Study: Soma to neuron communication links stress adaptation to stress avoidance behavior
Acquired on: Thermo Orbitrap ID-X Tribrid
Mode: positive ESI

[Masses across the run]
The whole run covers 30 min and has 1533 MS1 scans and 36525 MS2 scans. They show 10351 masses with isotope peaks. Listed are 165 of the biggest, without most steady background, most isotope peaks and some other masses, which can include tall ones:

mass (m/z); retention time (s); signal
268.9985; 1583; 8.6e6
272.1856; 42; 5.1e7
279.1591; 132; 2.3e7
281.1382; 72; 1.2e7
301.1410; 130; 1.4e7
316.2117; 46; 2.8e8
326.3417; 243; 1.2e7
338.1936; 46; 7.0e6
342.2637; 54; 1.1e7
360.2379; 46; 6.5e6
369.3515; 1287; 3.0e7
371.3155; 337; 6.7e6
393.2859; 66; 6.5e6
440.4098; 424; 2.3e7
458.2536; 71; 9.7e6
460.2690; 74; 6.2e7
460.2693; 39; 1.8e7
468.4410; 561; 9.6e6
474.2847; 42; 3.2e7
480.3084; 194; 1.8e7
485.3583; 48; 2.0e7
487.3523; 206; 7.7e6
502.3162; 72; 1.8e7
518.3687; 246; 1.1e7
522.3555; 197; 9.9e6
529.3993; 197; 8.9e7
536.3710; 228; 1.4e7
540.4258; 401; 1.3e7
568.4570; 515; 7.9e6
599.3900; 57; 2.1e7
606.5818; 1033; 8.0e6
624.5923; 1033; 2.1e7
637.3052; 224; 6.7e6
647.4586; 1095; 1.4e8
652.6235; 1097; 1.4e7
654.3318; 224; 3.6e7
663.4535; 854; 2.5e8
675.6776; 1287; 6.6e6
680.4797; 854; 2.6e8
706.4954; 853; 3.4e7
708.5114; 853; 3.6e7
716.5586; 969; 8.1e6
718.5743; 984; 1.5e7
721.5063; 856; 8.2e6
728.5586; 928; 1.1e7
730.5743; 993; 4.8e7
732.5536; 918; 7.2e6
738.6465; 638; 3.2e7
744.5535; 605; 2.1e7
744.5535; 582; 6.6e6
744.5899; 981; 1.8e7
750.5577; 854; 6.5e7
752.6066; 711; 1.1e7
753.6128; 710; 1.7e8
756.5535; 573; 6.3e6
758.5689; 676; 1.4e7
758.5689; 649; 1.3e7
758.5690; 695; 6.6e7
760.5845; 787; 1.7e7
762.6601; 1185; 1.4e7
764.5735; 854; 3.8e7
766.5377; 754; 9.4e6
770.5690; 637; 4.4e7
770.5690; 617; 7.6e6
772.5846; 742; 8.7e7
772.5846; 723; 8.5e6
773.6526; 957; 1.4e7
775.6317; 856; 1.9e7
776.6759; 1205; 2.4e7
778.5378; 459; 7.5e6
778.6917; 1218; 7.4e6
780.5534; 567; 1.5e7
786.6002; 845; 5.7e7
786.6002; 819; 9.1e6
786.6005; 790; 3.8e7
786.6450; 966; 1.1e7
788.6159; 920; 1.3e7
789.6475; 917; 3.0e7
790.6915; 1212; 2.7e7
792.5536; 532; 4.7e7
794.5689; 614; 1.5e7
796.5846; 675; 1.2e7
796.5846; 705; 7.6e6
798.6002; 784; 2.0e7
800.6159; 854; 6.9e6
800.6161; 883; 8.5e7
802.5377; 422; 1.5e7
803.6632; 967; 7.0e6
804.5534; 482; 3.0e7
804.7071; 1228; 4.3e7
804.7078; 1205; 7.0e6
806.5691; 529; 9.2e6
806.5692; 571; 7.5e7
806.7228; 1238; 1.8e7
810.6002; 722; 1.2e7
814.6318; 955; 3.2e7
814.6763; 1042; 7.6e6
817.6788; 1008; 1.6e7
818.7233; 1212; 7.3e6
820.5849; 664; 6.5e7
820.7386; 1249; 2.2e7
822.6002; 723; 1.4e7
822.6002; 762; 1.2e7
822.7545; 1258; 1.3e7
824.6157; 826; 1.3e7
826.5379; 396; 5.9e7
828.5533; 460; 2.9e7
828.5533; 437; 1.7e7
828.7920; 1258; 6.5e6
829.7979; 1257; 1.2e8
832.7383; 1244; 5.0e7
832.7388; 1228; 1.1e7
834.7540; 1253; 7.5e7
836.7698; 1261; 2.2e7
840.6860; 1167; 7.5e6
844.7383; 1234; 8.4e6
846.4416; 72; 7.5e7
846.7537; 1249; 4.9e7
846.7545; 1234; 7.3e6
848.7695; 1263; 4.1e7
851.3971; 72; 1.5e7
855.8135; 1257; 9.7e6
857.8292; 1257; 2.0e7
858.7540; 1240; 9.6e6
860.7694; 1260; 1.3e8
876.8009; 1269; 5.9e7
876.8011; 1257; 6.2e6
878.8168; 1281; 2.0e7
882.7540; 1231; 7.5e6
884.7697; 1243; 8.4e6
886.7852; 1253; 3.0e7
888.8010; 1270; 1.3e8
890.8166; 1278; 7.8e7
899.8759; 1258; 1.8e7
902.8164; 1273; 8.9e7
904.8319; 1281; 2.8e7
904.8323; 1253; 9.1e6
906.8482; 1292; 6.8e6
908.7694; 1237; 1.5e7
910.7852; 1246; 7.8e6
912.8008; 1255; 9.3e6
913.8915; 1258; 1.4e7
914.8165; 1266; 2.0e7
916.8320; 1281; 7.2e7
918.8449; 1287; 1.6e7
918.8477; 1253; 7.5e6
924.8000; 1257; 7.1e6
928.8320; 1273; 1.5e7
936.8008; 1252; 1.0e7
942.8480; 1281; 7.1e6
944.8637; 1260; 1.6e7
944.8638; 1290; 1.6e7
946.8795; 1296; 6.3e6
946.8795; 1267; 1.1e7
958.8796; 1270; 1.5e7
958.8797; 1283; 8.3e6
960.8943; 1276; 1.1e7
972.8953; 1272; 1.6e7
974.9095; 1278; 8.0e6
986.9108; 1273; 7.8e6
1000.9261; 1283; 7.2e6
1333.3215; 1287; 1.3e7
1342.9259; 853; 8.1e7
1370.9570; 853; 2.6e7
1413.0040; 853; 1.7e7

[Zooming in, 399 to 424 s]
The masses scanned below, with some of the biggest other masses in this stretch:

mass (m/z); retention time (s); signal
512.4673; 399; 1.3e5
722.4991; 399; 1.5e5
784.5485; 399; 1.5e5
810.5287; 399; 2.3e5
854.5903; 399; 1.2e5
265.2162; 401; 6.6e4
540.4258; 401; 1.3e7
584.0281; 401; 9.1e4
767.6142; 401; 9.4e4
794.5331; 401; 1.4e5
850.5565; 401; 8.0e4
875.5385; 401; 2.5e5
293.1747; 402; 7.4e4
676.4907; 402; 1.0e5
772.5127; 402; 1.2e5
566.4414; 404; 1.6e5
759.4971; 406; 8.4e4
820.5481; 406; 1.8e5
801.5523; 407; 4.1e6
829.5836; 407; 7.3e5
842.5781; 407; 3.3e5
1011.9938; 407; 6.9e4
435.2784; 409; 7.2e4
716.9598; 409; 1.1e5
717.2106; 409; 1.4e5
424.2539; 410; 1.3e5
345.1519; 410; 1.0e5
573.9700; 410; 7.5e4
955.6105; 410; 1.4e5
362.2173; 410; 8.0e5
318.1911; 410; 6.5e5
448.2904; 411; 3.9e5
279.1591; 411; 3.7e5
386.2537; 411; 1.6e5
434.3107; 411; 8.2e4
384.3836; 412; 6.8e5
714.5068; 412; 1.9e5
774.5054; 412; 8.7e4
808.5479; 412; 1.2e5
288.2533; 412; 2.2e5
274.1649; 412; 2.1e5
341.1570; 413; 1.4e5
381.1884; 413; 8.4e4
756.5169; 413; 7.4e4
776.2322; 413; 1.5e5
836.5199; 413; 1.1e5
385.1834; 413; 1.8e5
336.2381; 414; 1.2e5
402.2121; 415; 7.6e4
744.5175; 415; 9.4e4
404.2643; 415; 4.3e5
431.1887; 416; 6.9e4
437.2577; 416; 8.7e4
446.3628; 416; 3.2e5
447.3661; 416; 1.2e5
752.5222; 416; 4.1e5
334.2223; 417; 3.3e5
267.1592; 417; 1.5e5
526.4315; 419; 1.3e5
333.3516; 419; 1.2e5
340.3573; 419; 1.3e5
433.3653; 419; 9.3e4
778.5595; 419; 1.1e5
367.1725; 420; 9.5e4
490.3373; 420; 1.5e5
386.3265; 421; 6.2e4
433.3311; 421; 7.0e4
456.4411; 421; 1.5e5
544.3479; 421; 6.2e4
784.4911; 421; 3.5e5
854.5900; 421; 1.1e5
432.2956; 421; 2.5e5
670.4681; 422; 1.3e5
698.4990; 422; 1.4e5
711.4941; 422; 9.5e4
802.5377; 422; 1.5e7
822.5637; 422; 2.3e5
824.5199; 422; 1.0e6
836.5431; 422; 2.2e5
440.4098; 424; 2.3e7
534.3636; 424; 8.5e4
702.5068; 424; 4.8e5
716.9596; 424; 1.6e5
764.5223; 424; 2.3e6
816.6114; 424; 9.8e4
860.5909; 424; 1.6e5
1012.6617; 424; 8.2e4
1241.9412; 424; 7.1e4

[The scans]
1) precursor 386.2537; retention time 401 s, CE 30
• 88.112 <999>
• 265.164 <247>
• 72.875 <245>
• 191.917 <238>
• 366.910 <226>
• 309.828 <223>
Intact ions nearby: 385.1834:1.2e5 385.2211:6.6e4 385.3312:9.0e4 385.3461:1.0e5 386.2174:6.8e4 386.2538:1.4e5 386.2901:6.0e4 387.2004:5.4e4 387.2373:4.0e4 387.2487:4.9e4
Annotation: Ion formula probably C20H36NO6+. The spectrum may be mixed.
Peak formulas, by exact mass: 88.112 C5H14N+; 265.164 C12H25O6+

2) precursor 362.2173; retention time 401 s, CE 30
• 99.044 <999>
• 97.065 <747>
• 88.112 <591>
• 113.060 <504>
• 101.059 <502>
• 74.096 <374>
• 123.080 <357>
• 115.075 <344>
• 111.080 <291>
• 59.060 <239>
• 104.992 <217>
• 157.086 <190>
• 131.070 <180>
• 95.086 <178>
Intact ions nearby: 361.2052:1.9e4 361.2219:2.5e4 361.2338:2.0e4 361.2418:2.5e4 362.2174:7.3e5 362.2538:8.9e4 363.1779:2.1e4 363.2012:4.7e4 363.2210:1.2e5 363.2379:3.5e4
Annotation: Ion formula probably C17H32NO7+.
Peak formulas, by exact mass: 95.086 C7H11+; 97.065 C6H9O+; 99.044 C5H7O2+; 101.059 C5H9O2+; 111.080 C7H11O+; 113.060 C6H9O2+; 115.075 C6H11O2+; 123.080 C8H11O+; 131.070 C6H11O3+; 157.086 C8H13O3+

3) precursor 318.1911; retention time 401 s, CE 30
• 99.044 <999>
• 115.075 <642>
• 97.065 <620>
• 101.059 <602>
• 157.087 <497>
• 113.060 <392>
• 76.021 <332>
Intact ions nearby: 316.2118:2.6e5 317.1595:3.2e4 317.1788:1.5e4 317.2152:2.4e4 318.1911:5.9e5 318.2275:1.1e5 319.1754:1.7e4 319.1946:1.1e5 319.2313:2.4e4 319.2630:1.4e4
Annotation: Likely formula C15H24O6 ([M+NH4]+, ion C15H28NO6+).
Peak formulas, by exact mass: 97.065 C6H9O+; 99.044 C5H7O2+; 101.059 C5H9O2+; 113.060 C6H9O2+; 115.075 C6H11O2+; 157.087 C8H13O3+

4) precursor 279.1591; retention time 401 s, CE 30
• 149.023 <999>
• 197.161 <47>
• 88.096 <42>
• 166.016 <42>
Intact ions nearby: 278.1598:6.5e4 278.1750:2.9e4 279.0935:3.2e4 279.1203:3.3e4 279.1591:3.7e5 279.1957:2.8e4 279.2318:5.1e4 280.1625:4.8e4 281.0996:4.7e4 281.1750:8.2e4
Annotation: Ion formula probably C16H23O4+. Likely class: Benzene and substituted derivatives.
Candidates for C16H22O4 [M+H]+, with the chance of each: Diisobutyl phthalate, CC(C)COC(=O)c1ccccc1C(=O)OCC(C)C (0.26); Dibutyl phthalate, CCCCOC(=O)c1ccccc1C(=O)OCCCC (0.05); Octyl hydrogen phthalate, CCCCCCCCOC(=O)c1ccccc1C(=O)O (0.05); MEHP, CCCCC(CC)COC(=O)c1ccccc1C(=O)O (0.03); other (0.61)
Peak formulas, by exact mass: 149.023 C8H5O3+

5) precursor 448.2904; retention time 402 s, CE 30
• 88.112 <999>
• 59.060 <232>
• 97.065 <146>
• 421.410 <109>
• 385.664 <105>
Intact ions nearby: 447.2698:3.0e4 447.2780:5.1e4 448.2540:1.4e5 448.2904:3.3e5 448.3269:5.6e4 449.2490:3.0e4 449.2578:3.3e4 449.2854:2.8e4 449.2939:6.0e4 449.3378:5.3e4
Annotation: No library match. Formula: undetermined. Fragments with one fitting formula: 97.065 C6H9O+, 88.112 C5H14N+, 59.060 C2H7N2+.

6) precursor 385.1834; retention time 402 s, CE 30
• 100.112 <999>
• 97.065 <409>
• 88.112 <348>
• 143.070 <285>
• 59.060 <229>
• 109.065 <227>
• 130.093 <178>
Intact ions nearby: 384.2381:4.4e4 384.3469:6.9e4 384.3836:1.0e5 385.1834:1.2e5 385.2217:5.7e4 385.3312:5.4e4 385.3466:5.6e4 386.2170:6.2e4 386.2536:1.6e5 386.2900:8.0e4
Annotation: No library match. Formula: undetermined. Fragments with one fitting formula: 143.070 C7H11O3+, 100.112 C6H14N+, 97.065 C6H9O+, 88.112 C5H14N+, 59.060 C2H7N2+. The spectrum may be mixed.

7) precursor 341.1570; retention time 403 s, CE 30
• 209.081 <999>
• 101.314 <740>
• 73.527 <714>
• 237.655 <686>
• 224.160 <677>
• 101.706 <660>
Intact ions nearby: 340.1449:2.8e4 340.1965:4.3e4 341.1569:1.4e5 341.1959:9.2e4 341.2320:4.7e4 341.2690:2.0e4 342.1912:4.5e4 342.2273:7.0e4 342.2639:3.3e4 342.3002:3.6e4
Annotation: Ion formula probably C15H26NaO7+. Another ion of the same compound would help confirm this. Some main peaks are unassigned, so the spectrum may be mixed. The spectrum may be mixed.

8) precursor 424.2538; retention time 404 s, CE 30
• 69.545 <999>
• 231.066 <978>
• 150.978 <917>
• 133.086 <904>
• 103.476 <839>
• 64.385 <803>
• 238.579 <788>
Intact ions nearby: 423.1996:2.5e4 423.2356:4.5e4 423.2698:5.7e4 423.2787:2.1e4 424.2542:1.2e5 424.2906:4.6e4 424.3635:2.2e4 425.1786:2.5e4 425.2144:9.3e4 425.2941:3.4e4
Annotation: Ion formula probably C19H38NO9+. Another ion of the same compound would help confirm this. Some main peaks are unassigned, so the spectrum may be mixed.

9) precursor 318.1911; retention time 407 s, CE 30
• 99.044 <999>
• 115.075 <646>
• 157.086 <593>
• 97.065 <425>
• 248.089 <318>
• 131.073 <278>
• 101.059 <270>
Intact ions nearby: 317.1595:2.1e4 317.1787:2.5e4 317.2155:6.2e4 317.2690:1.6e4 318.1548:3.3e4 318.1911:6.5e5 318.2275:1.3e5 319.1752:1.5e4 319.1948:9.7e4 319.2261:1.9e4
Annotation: The ion is C15H28NO6+.
Peak formulas, by exact mass: 97.065 C6H9O+; 99.044 C5H7O2+; 101.059 C5H9O2+; 115.075 C6H11O2+; 157.086 C8H13O3+

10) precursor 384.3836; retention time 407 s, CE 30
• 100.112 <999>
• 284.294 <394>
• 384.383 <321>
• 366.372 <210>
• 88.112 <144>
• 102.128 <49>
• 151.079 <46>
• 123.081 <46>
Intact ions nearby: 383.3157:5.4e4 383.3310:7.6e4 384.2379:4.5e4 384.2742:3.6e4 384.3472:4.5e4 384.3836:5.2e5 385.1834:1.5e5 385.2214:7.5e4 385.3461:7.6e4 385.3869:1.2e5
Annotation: Likely formula C24H49NO2 ([M+H]+, ion C24H50NO2+). Likely class: Fatty Acyls.
Peak formulas, by exact mass: 88.112 C5H14N+; 100.112 C6H14N+; 102.128 C6H16N+; 123.081 C8H11O+; 284.294 C18H38NO+; 366.372 C24H48NO+ (H2O lost); 384.383 C24H50NO2+ precursor

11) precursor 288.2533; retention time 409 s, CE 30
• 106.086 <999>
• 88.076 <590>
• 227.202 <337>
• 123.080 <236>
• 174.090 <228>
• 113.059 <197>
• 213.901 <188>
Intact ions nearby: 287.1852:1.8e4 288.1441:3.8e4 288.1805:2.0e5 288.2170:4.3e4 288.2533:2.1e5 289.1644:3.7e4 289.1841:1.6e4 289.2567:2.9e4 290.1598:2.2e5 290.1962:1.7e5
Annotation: Lauryl diethanolamide, CCCCCCCCCCCC(=O)N(CCO)CCO or a close isomer (C16H33NO3, [M+H]+). Likely class: Fatty Acyls.
Candidates for C16H33NO3 [M+H]+, with the chance of each: Lauryl diethanolamide, CCCCCCCCCCCC(=O)N(CCO)CCO (0.15); other (0.85)
Peak formulas, by exact mass: 88.076 C4H10NO+; 106.086 C4H12NO2+; 113.059 C6H9O2+; 123.080 C8H11O+

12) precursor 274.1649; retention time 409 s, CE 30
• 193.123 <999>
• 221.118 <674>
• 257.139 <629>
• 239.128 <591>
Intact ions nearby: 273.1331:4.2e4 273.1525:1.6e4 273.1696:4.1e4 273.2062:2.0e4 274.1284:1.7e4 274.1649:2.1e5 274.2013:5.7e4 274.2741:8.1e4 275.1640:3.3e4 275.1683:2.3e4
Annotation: The ion is C13H24NO5+.
Peak formulas, by exact mass: 193.123 C12H17O2+; 239.128 C13H19O4+ (H2O + NH3 lost)

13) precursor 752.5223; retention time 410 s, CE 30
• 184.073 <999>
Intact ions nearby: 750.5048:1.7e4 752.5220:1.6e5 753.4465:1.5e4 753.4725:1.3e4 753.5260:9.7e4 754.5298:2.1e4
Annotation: Level 3: PC 34:5 | C42H74NO8P | [M+H]+.
Peak formulas, by exact mass: 184.073 C5H15NO4P+

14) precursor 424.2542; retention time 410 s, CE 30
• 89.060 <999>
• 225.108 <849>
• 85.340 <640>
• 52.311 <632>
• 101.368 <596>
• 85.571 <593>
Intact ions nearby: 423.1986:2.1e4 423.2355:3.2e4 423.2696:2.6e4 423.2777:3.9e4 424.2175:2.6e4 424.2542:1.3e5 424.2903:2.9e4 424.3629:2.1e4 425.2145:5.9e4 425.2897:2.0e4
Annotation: Ion formula probably C19H38NO9+. Another ion of the same compound would help confirm this. Some main peaks are unassigned, so the spectrum may be mixed.

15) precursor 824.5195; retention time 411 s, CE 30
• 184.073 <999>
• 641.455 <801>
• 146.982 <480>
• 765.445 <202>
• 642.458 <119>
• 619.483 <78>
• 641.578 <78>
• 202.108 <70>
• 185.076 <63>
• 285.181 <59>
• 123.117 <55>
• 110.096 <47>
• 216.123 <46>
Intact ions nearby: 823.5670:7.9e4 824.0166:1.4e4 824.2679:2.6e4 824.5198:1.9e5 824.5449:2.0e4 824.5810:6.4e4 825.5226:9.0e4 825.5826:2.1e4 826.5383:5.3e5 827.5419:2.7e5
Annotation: The ion is C46H76NNaO8P+. Likely class: Glycerophospholipids.
Peak formulas, by exact mass: 110.096 C7H12N+; 123.117 C9H15+; 146.982 C2H5NaO4P+; 216.123 C10H18NO4+; 765.445 C43H67NaO8P+ (C3H9N lost)

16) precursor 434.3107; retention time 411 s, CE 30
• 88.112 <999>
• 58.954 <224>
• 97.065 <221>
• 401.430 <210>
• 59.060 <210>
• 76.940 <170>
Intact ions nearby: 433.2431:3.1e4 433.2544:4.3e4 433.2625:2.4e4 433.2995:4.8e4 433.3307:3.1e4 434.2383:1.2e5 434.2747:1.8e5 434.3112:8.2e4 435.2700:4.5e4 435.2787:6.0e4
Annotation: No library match. Formula candidates: C22H44NO7+, score 0.25. Fragments with one fitting formula: 97.065 C6H9O+, 88.112 C5H14N+, 59.060 C2H7N2+. The spectrum may be mixed.

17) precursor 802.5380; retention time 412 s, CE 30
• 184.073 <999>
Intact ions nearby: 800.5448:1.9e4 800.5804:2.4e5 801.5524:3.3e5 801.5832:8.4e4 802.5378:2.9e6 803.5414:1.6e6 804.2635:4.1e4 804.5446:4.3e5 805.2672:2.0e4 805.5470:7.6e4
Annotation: Fragments are those of a phosphatidylcholine. Mass fits PC 38:8, C46H76NO8P, as [M+H]+. Only the total of carbons and double bonds is known.
Peak formulas, by exact mass: 184.073 C5H15NO4P+

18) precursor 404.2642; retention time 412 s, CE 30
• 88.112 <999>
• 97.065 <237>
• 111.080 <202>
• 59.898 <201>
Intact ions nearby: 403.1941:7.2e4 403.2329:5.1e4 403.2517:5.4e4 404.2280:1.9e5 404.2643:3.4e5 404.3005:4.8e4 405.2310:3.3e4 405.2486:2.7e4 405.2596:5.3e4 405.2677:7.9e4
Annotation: The ion is C20H38NO7+.
Peak formulas, by exact mass: 88.112 C5H14N+; 97.065 C6H9O+; 111.080 C7H11O+

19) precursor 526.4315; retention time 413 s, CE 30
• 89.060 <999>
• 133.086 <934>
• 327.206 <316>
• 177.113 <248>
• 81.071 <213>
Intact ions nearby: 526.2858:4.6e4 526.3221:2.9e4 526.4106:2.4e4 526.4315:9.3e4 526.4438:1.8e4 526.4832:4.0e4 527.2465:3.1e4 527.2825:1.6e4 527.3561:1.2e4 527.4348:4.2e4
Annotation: Likely formula C27H56O8 ([M+NH4]+, ion C27H60NO8+). Likely class: Organooxygen compounds.
Candidates for C27H56O8 [M+NH4]+, with the chance of each: CCCCCCCCCCCCCOCCOCCOCCOCCOCCOCCOCCO (0.19); CCCCCCCCCCCC(C)OCCOCCOCCOCCOCCOCCOCCO (in silico) (0.10); other (0.71)
Peak formulas, by exact mass: 81.071 C6H9+

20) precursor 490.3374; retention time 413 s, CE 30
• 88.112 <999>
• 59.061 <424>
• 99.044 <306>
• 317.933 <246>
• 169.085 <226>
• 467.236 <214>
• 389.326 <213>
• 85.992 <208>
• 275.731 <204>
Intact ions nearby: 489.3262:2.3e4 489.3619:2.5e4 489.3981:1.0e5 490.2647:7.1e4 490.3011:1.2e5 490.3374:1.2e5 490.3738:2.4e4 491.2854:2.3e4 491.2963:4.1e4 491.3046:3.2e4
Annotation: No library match. Formula: undetermined. Fragments with one fitting formula: 99.044 C5H7O2+, 88.112 C5H14N+, 59.061 C2H7N2+. The spectrum may be mixed.

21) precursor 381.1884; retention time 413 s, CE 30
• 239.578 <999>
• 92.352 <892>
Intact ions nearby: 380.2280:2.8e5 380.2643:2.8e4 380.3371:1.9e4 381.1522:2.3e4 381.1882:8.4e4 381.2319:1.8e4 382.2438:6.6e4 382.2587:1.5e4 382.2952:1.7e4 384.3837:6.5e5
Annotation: Ion formula probably C18H30NaO7+. Another ion of the same compound would help confirm this. Some main peaks are unassigned, so the spectrum may be mixed.

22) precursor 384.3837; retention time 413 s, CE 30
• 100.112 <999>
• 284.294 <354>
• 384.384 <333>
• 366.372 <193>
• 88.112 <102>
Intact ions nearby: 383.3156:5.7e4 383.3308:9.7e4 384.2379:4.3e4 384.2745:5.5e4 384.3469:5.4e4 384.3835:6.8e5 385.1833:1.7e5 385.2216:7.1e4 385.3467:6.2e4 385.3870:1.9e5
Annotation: Likely formula C24H49NO2 ([M+H]+, ion C24H50NO2+). Likely class: Fatty Acyls.
Peak formulas, by exact mass: 88.112 C5H14N+; 100.112 C6H14N+; 284.294 C18H38NO+; 366.372 C24H48NO+ (H2O lost); 384.384 C24H50NO2+ precursor

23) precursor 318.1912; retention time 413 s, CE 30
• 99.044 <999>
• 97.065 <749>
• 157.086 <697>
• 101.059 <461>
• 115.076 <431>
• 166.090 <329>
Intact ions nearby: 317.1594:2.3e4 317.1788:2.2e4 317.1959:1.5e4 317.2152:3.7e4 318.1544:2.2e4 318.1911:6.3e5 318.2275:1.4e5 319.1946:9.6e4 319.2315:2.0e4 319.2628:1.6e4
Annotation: Likely formula C15H24O6 ([M+NH4]+, ion C15H28NO6+).
Peak formulas, by exact mass: 97.065 C6H9O+; 99.044 C5H7O2+; 101.059 C5H9O2+; 115.076 C6H11O2+; 157.086 C8H13O3+

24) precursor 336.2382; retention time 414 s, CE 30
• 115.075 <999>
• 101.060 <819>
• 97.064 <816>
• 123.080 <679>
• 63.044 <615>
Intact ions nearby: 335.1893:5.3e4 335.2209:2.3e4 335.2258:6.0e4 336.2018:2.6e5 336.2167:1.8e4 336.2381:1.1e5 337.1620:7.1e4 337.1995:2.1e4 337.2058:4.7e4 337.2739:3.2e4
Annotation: The ion is C16H34NO6+.
Peak formulas, by exact mass: 63.044 C2H7O2+; 97.064 C6H9O+; 101.060 C5H9O2+; 115.075 C6H11O2+; 123.080 C8H11O+

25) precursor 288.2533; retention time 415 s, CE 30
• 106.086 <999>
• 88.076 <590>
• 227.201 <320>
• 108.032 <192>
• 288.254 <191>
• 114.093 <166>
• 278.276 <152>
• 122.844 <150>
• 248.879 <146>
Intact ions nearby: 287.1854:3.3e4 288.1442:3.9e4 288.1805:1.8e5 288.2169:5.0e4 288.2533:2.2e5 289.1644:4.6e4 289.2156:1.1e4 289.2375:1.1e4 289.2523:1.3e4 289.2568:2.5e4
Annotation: Lauryl diethanolamide, CCCCCCCCCCCC(=O)N(CCO)CCO or a close isomer (C16H33NO3, [M+H]+). Likely class: Fatty Acyls.
Candidates for C16H33NO3 [M+H]+, with the chance of each: Lauryl diethanolamide, CCCCCCCCCCCC(=O)N(CCO)CCO (0.15); other (0.85)
Peak formulas, by exact mass: 88.076 C4H10NO+; 106.086 C4H12NO2+; 227.201 C14H27O2+ (C2H7NO lost); 288.254 C16H34NO3+ precursor

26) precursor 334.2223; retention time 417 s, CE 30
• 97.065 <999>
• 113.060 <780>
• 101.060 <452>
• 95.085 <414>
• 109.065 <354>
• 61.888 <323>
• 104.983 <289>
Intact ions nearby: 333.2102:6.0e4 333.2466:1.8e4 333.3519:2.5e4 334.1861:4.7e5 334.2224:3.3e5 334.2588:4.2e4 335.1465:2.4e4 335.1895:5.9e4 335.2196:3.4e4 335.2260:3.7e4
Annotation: The ion is C16H32NO6+.
Peak formulas, by exact mass: 95.085 C7H11+; 97.065 C6H9O+; 101.060 C5H9O2+; 109.065 C7H9O+; 113.060 C6H9O2+

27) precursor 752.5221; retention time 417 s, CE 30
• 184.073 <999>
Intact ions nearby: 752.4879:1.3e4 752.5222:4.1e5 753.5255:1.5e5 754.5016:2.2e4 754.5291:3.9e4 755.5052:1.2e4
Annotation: phosphatidylcholine; PC 34:5; C42H74NO8P; [M+H]+. Sum composition; the individual chains are not resolved.
Peak formulas, by exact mass: 184.073 C5H15NO4P+

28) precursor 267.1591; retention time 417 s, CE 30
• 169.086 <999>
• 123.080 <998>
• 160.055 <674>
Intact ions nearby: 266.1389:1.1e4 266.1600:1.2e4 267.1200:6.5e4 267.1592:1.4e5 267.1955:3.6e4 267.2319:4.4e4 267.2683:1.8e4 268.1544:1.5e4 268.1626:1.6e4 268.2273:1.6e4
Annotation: The ion is C15H23O4+.
Peak formulas, by exact mass: 123.080 C8H11O+; 169.086 C9H13O3+ (C6H10O lost)

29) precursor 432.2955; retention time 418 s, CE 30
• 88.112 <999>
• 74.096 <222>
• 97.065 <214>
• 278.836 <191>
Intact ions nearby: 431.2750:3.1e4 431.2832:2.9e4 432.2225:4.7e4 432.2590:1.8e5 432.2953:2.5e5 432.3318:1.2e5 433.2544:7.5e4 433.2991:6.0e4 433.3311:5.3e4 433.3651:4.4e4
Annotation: The ion is C22H42NO7+.
Peak formulas, by exact mass: 74.096 C4H12N+; 88.112 C5H14N+; 97.065 C6H9O+

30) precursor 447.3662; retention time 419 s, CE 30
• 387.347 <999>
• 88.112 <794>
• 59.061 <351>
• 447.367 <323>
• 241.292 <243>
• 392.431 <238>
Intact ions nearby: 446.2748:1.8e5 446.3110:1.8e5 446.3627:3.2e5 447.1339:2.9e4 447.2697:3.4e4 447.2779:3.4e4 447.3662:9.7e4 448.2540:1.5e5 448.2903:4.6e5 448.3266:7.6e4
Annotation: Ion formula probably C28H48NO3+. What was isolated is the M+1 isotope of that ion. The spectrum may be mixed.

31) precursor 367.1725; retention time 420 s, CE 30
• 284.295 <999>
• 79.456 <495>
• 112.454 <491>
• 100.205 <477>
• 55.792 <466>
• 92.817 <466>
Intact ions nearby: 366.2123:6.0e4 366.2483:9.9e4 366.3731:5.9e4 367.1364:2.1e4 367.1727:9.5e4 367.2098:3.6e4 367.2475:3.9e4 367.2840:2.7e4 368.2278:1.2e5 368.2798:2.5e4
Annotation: Ion formula probably C17H28NaO7+. Another ion of the same compound would help confirm this. Some main peaks are unassigned, so the spectrum may be mixed. The spectrum may be mixed.

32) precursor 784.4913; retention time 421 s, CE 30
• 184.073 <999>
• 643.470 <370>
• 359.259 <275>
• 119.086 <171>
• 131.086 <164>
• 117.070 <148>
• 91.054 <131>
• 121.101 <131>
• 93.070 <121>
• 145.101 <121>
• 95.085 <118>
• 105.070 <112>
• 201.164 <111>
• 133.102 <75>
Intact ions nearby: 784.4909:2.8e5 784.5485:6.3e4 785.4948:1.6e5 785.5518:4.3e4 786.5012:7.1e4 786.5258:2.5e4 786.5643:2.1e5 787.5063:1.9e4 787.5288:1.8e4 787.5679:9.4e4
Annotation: The ion is C45H71NO8P+. Likely class: Glycerophospholipids.
Peak formulas, by exact mass: 91.054 C7H7+; 93.070 C7H9+; 95.085 C7H11+; 105.070 C8H9+; 117.070 C9H9+; 119.086 C9H11+; 121.101 C9H13+; 131.086 C10H11+; 133.102 C10H13+; 145.101 C11H13+; 184.073 C5H15NO4P+; 201.164 C15H21+

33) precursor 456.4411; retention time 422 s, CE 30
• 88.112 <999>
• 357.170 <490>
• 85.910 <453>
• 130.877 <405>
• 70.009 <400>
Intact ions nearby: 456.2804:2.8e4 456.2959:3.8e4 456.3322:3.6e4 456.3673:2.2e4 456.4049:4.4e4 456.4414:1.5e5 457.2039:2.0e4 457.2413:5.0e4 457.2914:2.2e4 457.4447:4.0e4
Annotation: The ion is C28H58NO3+. Some main peaks are unassigned, so the spectrum may be mixed. The spectrum may be mixed.

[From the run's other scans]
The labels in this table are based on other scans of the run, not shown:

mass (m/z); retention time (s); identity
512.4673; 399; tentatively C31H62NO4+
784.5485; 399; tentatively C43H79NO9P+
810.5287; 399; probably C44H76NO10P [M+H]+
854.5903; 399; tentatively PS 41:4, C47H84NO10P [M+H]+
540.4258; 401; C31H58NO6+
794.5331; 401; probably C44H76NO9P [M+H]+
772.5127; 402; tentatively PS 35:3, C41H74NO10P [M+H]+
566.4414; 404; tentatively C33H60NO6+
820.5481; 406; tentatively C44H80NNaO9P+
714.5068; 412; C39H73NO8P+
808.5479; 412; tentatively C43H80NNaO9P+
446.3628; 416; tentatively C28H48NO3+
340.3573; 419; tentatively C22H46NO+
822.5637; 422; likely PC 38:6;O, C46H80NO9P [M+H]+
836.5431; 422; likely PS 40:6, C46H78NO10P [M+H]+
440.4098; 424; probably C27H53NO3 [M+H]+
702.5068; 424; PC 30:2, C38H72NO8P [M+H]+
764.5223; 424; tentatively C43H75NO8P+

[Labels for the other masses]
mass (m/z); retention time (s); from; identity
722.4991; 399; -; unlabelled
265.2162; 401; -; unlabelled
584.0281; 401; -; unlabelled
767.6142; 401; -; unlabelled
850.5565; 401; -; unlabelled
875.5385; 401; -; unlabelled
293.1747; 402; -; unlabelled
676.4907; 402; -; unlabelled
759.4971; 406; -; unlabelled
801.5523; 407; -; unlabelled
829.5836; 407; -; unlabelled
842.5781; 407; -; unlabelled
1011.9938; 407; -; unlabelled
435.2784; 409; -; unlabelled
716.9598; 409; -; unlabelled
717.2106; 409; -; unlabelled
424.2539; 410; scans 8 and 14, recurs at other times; tentatively C19H38NO9+ (the spectrum may be mixed) (perhaps background, or a peak's tail)
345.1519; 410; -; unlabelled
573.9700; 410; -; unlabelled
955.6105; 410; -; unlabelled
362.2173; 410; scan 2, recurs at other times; tentatively C17H32NO7+ (perhaps background, or a peak's tail)
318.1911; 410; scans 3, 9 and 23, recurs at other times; probably C15H24O6 [M+NH4]+ (perhaps background, or a peak's tail)
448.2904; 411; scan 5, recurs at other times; unlabelled (perhaps background, or a peak's tail)
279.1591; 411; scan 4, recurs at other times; tentatively C16H23O4+ (perhaps background, or a peak's tail)
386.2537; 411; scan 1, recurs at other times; tentatively C20H36NO6+ (the spectrum may be mixed) (perhaps background, or a peak's tail)
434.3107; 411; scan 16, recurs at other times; unlabelled (perhaps background, or a peak's tail)
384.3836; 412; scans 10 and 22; probably C24H49NO2 [M+H]+
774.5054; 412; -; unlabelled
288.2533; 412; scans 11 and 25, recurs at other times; Lauryl diethanolamide or an isomer, C16H33NO3 [M+H]+, usually a lab contaminant (perhaps background, or a peak's tail)
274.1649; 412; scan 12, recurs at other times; C13H24NO5+ (perhaps background, or a peak's tail)
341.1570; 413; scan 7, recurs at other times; tentatively C15H26NaO7+ (the spectrum may be mixed) (perhaps background, or a peak's tail)
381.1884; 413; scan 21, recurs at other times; tentatively C18H30NaO7+ (the spectrum may be mixed) (perhaps background, or a peak's tail)
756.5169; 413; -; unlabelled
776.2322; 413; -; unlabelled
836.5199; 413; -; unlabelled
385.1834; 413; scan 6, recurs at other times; unlabelled (perhaps background, or a peak's tail)
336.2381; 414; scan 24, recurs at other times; C16H34NO6+ (perhaps background, or a peak's tail)
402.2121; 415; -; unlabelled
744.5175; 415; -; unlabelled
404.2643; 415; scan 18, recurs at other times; C20H38NO7+ (perhaps background, or a peak's tail)
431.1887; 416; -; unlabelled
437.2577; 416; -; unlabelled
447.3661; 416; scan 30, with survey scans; probably an isotope peak of 446.3628
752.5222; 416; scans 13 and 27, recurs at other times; PC 34:5, C42H74NO8P [M+H]+ (perhaps background, or a peak's tail)
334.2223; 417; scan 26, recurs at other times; C16H32NO6+ (perhaps background, or a peak's tail)
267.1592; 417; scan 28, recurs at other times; C15H23O4+ (perhaps background, or a peak's tail)
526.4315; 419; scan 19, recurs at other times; probably C27H56O8 [M+NH4]+ (perhaps background, or a peak's tail)
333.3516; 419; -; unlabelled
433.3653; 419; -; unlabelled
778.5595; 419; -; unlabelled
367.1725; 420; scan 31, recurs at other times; tentatively C17H28NaO7+ (the spectrum may be mixed) (perhaps background, or a peak's tail)
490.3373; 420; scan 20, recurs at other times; unlabelled (perhaps background, or a peak's tail)
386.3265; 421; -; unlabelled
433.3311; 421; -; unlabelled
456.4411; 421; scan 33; probably C28H58NO3+ (the spectrum may be mixed)
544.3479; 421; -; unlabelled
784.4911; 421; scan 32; C45H71NO8P+
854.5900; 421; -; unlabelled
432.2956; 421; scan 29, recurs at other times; C22H42NO7+ (perhaps background, or a peak's tail)
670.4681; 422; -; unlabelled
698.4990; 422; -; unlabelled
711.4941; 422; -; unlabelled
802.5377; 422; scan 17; PC 38:8, C46H76NO8P [M+H]+
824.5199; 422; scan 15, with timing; probably [M+Na]+ of the molecule that gives 802.5377 (PC 38:8)
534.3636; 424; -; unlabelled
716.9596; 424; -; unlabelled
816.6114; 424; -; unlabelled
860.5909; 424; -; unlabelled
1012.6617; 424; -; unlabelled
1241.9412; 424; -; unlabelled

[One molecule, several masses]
- At 422 s, 2 masses probably come from one molecule, PC 38:8 (C46H76NO8P): 802.5377 [M+H]+ and 824.5199 [M+Na]+.